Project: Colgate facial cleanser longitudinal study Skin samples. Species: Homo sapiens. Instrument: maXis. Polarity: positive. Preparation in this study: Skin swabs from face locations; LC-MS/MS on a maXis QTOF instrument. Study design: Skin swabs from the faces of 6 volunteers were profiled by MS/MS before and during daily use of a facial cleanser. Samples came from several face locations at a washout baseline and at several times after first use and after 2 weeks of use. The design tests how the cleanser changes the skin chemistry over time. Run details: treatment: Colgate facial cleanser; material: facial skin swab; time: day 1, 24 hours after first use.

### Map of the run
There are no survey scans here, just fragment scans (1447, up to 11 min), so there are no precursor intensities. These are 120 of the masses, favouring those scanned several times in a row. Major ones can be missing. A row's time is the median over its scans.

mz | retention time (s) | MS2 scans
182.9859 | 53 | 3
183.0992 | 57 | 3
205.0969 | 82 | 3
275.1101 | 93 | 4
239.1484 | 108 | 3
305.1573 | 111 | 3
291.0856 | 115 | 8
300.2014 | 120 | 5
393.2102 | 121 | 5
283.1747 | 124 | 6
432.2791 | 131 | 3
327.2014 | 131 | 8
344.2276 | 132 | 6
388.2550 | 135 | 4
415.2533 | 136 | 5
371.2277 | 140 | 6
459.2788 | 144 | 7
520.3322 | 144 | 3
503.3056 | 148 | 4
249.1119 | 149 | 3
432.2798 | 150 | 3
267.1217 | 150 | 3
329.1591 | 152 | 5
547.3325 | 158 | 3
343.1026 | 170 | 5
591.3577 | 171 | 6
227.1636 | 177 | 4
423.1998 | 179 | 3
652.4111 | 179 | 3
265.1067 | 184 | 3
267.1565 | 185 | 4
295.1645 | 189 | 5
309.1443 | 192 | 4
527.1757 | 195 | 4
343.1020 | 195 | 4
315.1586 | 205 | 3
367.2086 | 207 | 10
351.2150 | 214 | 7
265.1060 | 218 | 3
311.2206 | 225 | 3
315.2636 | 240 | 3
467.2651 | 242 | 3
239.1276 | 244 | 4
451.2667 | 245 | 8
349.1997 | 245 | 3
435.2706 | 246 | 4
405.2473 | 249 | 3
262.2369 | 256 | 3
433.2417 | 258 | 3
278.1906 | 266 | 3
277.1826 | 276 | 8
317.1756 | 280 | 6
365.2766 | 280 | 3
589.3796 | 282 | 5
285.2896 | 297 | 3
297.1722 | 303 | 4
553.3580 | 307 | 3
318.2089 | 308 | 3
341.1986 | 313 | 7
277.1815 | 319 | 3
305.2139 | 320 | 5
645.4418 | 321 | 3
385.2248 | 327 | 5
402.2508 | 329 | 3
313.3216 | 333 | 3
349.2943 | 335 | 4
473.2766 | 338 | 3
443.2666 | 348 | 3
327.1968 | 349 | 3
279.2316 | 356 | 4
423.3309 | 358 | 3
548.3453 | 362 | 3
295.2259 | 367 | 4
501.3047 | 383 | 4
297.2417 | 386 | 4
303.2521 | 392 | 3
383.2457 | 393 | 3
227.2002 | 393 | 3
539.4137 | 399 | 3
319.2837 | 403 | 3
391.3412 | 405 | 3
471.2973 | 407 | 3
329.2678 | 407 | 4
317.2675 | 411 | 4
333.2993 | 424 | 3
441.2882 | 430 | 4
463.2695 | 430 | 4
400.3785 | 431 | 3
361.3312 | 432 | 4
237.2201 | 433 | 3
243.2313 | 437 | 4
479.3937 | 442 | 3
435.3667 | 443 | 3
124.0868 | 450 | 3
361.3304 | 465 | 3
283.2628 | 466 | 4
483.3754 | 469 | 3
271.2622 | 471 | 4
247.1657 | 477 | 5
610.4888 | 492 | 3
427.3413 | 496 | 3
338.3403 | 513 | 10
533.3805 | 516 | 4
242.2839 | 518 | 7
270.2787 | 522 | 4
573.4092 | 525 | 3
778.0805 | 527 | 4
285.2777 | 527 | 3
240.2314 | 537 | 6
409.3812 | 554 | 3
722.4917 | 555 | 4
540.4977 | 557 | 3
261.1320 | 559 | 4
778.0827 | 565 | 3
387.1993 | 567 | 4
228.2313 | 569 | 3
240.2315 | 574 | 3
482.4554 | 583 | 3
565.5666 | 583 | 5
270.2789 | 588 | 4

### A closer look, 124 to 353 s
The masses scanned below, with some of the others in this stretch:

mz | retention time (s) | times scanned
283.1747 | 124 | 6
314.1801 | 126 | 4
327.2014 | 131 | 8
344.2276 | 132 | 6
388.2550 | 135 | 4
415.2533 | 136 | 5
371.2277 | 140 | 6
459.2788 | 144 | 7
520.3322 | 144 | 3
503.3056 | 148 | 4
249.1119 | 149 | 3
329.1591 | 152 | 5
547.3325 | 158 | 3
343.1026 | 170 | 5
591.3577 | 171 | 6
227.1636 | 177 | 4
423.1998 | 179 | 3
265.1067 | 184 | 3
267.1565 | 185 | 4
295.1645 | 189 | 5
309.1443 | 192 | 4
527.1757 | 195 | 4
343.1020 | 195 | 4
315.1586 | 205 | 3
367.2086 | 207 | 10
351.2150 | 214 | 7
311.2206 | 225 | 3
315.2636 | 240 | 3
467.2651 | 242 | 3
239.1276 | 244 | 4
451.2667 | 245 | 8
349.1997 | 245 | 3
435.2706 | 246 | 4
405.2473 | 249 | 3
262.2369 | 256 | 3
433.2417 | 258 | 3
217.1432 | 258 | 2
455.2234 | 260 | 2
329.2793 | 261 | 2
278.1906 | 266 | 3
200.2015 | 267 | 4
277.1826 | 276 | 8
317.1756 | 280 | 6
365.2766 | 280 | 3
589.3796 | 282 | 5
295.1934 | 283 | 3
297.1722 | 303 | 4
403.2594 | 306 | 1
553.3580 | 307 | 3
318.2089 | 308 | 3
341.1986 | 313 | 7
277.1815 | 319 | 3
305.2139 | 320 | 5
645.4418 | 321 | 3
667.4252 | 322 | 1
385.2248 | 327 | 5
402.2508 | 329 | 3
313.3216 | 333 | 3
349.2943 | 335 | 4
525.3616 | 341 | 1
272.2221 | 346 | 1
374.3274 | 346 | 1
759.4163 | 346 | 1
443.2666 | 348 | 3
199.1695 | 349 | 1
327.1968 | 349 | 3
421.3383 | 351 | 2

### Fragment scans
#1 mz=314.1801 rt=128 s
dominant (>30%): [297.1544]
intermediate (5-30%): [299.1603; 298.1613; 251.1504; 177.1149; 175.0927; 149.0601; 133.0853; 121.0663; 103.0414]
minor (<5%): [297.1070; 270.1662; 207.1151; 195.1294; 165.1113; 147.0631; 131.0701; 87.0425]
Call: C12H28NO8+; most likely C12H24O8 as [M+NH4]+. No structure assigned.
Fragment ions: 131.0701 C6H11O3+; 133.0853 C6H13O3+ (C6H15NO5 lost); 149.0601 C9H9O2+; 251.1504 C11H23O6+ (CH5NO2 lost); 297.1544 C12H25O8+ (NH3 lost)

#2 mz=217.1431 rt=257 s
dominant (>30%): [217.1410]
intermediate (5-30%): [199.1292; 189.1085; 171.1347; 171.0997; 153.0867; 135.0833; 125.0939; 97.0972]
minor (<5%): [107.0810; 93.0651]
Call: The ion is C11H21O4+. A better scan would help confirm this.

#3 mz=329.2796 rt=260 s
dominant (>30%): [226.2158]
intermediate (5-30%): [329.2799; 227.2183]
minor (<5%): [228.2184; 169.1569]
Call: The ion is C18H37N2O3+.
Fragment ions: 226.2158 C14H28NO+ (C4H9NO2 lost); 329.2799 precursor

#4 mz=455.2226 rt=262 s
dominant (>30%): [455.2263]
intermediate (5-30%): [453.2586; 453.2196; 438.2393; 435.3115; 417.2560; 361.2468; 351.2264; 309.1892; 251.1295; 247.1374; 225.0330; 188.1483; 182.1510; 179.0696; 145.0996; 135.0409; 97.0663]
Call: Ion formula probably C21H36NaO9+. This ion alone may not settle the call.

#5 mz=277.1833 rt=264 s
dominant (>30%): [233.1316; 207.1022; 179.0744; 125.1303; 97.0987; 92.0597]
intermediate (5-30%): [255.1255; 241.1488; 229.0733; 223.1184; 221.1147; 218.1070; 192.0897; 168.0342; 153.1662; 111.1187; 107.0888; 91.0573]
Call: Ion formula probably C14H29O3S+. A better scan would help confirm this. Much of the strong signal is not assigned to this ion.

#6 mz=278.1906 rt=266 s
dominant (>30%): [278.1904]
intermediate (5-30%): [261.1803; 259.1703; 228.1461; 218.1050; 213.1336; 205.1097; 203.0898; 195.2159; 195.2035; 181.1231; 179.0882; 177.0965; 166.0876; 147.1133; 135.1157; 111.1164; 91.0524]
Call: The ion is C20H24N+. A better scan would help confirm this.

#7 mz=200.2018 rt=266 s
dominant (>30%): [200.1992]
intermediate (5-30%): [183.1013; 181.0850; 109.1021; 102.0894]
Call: Ion formula probably C12H26NO+.

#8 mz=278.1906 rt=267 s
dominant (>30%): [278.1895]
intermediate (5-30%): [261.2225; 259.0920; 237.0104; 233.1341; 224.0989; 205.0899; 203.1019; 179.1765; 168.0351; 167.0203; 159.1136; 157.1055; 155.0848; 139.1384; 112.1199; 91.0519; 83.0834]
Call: Ion formula probably C20H24N+. A better scan would help confirm this.

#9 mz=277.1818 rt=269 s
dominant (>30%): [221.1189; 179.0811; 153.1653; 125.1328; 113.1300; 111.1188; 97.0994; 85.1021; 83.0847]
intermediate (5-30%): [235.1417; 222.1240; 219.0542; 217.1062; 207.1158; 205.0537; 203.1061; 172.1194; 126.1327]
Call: Ion formula probably C14H29O3S+. A better scan would help confirm this. Much of the strong signal is not assigned to this ion.

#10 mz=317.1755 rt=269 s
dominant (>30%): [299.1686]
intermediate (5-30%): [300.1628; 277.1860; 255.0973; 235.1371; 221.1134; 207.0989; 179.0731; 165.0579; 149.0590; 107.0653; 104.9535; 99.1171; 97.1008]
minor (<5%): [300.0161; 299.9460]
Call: Ion formula probably C19H25O4+. A better scan would help confirm this.

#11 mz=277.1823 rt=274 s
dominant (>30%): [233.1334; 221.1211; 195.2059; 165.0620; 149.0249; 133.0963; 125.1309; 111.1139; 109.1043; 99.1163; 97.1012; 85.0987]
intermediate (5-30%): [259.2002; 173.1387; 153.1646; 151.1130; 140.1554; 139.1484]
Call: Ion formula probably C14H29O3S+. Much of the strong signal is not assigned to this ion.

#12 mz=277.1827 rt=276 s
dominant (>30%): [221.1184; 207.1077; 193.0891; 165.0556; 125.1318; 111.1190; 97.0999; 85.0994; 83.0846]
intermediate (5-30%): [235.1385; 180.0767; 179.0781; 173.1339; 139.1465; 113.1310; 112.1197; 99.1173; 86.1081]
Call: Ion formula probably C14H29O3S+. A better scan would help confirm this.

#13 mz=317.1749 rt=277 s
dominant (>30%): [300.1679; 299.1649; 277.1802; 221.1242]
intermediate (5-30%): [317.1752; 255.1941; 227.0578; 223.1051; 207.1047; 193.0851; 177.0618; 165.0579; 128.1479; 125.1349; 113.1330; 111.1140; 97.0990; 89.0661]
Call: C19H25O4+; most likely C19H24O4 as [M+H]+. No structure assigned. Much of the strong signal is not assigned to this ion.

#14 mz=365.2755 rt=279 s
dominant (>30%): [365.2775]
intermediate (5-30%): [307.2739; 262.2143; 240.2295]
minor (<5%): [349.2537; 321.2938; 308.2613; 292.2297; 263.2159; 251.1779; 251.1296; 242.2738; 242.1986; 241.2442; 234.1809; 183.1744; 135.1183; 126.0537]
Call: [M+Na]+ of C19H38N2O3; a weak lead is Lauramidopropyl betaine, CCCCCCCCCCCC(=O)NCCC[N+](C)(C)CC(=O)[O-] or something close to it. A better scan would help confirm this.
Fragment ions: 126.0537 C6H8NO2+; 183.1744 C12H23O+ (C7H15N2NaO2 lost); 234.1809 C13H25NNaO+ (C6H13NO2 lost); 365.2775 precursor

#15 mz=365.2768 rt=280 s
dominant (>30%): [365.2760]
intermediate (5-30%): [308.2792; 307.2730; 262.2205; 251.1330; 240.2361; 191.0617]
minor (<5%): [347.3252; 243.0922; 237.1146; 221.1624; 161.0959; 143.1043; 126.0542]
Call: Lauramidopropyl betaine, CCCCCCCCCCCC(=O)NCCC[N+](C)(C)CC(=O)[O-] or a close isomer (C19H38N2O3, [M+Na]+).

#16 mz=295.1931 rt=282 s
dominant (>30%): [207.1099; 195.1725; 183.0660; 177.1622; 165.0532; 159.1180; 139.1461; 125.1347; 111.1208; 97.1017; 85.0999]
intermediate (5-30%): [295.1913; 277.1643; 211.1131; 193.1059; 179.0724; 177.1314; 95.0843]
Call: Ion formula probably C14H31O4S+. Much of the strong signal is not assigned to this ion.

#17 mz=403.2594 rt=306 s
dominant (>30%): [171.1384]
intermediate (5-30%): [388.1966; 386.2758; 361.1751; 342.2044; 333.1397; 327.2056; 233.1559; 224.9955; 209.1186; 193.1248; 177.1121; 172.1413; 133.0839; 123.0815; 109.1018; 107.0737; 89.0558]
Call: Ion formula probably C23H35N2O4+.
Fragment ions: 109.1018 C8H13+; 123.0815 C8H11O+; 171.1384 C10H19O2+; 209.1186 C12H17O3+ (C11H18N2O lost); 327.2056 C20H27N2O2+ (C3H8O2 lost); 342.2044 C21H28NO3+ (C2H7NO lost)
Chance of each structure for C23H34N2O4 [M+H]+: COCCOC1CCC(C)(N2CCC(n3c(=O)oc4ccc(C)cc43)CC2)CC1 19%; none of these 81%

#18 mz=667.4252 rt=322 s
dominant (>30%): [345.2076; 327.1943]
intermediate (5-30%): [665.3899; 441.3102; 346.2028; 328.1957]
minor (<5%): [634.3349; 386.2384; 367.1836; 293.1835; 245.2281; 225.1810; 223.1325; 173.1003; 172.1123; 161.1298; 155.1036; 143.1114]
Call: The ion is C32H68NaO8S2+. This ion alone may not settle the call.
Fragment ions: 173.1003 C9H17OS+; 225.1810 C12H26NaO2+

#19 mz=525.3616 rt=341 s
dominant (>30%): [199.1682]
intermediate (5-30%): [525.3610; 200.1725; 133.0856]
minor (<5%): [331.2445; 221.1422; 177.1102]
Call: The ion is C26H53O10+. Class: Fatty Acyls.
Fragment ions: 133.0856 C6H13O3+; 199.1682 C12H23O2+; 525.3610 precursor

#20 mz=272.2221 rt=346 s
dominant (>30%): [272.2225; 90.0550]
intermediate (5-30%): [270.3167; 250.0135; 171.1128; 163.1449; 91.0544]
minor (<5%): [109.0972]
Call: C15H30NO3+; most likely C15H29NO3 as [M+H]+. No structure assigned. A better scan would help confirm this.
Fragment ions: 90.0550 C3H8NO2+ (C12H22O lost); 91.0544 C7H7+; 272.2225 precursor

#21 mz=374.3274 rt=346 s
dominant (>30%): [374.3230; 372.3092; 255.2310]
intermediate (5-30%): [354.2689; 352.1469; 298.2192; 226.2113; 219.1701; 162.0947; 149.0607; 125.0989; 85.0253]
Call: Ion formula probably C21H44NO4+. A better scan would help confirm this.

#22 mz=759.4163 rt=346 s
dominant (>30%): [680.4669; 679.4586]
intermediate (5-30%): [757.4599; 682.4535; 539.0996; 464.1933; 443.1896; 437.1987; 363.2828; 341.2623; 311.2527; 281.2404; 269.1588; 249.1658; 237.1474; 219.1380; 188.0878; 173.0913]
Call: C33H68NaO15S+; most likely C33H68O15S as [M+Na]+. No structure assigned. This ion alone may not settle the call.
Fragment ions: 219.1380 C14H19O2+; 311.2527 C17H36NaO3+; 437.1987 C17H34NaO11+; 679.4586 C33H68NaO12+ (SO3 lost)

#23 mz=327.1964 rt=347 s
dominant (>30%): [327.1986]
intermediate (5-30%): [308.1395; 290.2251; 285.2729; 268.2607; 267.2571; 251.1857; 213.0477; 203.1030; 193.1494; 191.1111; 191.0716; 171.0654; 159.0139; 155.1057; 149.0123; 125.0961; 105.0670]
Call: Ion formula probably C18H31O3S+. A better scan would help confirm this. Much of the strong signal is not assigned to this ion.

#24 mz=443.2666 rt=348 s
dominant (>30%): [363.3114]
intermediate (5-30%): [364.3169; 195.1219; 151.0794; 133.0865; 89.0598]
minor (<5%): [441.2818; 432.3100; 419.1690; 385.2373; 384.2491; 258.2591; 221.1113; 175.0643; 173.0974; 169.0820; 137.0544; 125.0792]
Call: [M+H]+ of C20H42O8S; a weak lead is CCCCCCCCCCCCOCCOCCOCCOCCOS(=O)(=O)O or something close to it. A better scan would help confirm this.
Fragment ions: 89.0598 C4H9O2+; 133.0865 C6H13O3+; 151.0794 C6H15O2S+; 195.1219 C8H19O5+; 363.3114 C20H43O5+ (SO3 lost)

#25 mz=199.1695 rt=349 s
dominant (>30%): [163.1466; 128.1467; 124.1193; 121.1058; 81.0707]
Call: C12H23O2+; most likely C12H22O2 as [M+H]+. No structure assigned.
Fragment ions: 81.0707 C6H9+ (C6H14O2 lost); 163.1466 C12H19+ (2 H2O lost)

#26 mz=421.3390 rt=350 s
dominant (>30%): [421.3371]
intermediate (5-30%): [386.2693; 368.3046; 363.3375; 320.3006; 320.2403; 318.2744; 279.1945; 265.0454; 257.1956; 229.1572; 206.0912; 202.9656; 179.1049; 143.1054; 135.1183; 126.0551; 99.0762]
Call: C23H46N2NaO3+; most likely C23H46N2O3 as [M+Na]+. No structure assigned. A better scan would help confirm this.
Fragment ions: 126.0551 C6H8NO2+; 143.1054 C8H15O2+; 279.1945 C15H28NaO3+ (C8H18N2 lost); 318.2744 C19H37NNaO+ (C4H9NO2 lost); 363.3375 C23H43N2O+; 421.3371 precursor
Chance of each structure for C23H46N2O3 [M+Na]+: pendecamaine, CCCCCCCCCCCCCCCC(=O)NCCC[N+](C)(C)CC(=O)[O-] 35%; CCCCCCCCCCCCCCCC(=O)NC(CC(=O)[O-])C[N+](C)(C)C 4%; none of these 61%

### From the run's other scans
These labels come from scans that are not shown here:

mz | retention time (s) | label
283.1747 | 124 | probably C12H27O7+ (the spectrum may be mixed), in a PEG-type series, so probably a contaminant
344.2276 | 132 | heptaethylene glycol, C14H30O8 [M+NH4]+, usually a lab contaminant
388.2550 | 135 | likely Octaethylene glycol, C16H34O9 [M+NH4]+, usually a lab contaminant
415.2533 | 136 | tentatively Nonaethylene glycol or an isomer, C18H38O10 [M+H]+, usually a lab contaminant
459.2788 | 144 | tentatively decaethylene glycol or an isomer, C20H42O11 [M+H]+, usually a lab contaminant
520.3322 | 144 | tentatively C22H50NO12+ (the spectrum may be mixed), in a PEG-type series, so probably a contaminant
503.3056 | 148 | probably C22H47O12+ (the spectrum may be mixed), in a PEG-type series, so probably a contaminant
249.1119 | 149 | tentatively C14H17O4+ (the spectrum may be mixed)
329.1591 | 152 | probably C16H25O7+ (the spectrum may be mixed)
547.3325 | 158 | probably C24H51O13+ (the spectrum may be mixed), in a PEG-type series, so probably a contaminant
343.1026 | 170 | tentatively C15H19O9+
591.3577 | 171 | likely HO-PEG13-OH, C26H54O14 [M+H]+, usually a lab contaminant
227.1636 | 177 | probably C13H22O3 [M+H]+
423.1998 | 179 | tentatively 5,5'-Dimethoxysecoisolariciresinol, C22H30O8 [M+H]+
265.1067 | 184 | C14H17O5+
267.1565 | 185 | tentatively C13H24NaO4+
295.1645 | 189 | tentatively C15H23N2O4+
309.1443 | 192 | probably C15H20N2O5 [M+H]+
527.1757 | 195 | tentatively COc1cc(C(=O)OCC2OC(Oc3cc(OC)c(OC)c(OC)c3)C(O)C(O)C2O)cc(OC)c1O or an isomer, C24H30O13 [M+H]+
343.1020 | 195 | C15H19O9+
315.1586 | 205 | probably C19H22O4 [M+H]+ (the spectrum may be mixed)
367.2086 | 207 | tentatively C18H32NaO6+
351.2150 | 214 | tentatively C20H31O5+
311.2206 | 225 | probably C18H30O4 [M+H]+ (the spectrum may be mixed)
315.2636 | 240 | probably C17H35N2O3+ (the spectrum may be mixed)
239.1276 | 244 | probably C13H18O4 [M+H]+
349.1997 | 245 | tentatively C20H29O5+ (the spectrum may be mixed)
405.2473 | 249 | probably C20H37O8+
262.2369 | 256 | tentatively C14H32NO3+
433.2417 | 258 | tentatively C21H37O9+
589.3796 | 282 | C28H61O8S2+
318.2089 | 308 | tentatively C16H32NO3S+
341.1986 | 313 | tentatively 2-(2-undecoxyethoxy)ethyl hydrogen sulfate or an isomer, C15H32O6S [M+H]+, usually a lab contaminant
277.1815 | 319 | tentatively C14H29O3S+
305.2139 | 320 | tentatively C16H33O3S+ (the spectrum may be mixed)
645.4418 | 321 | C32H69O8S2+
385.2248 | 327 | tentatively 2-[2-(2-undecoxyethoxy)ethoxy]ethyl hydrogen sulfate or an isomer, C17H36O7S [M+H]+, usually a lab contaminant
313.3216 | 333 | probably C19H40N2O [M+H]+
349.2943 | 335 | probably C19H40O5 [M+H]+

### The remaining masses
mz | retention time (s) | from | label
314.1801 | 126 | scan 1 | probably C12H24O8 [M+NH4]+
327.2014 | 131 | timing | probably [M+H]+ of the molecule that gives 344.2276 (heptaethylene glycol), usually a lab contaminant
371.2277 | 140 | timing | probably [M+H]+ of the molecule that gives 388.2550 (likely Octaethylene glycol), usually a lab contaminant
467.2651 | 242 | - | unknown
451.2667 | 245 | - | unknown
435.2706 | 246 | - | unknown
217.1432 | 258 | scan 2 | probably C11H21O4+
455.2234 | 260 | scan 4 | tentatively C21H36NaO9+
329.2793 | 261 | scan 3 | C18H37N2O3+
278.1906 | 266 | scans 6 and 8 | probably C20H24N+
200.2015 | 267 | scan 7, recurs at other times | tentatively C12H26NO+ (perhaps background, or a peak's tail)
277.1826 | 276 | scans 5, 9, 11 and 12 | tentatively C14H29O3S+ (the spectrum may be mixed)
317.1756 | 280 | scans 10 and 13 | probably C19H24O4 [M+H]+ (the spectrum may be mixed)
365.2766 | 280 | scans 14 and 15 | likely Lauramidopropyl betaine or an isomer, C19H38N2O3 [M+Na]+, usually a lab contaminant
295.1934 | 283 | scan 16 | tentatively C14H31O4S+ (the spectrum may be mixed)
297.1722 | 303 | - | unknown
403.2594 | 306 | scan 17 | tentatively C23H35N2O4+
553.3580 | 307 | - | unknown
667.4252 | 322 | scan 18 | probably C32H68NaO8S2+
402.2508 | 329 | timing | probably [M+NH4]+ of the molecule that gives 385.2248 (C17H36O7S), usually a lab contaminant
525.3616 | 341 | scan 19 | C26H53O10+
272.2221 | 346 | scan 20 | probably C15H29NO3 [M+H]+
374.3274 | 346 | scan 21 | tentatively C21H44NO4+
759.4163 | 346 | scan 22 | probably C33H68O15S [M+Na]+
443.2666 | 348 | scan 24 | tentatively CCCCCCCCCCCCOCCOCCOCCOCCOS(=O)(=O)O or an isomer, C20H42O8S [M+H]+, usually a lab contaminant
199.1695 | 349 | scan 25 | probably C12H22O2 [M+H]+
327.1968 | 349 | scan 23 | tentatively C18H31O3S+ (the spectrum may be mixed)
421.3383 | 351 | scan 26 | probably C23H46N2O3 [M+Na]+

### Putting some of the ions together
- At 132 s, 2 masses probably come from one molecule, heptaethylene glycol (C14H30O8), usually a lab contaminant: 344.2276 [M+NH4]+ and 327.2014 [M+H]+.
- At 135 s, 2 masses probably come from one molecule, likely Octaethylene glycol (C16H34O9), usually a lab contaminant: 388.2550 [M+NH4]+ and 371.2277 [M+H]+.
- At 327 s, 2 masses probably come from one molecule, tentatively 2-[2-(2-undecoxyethoxy)ethoxy]ethyl hydrogen sulfate or an isomer (C17H36O7S), usually a lab contaminant: 385.2248 [M+H]+ and 402.2508 [M+NH4]+.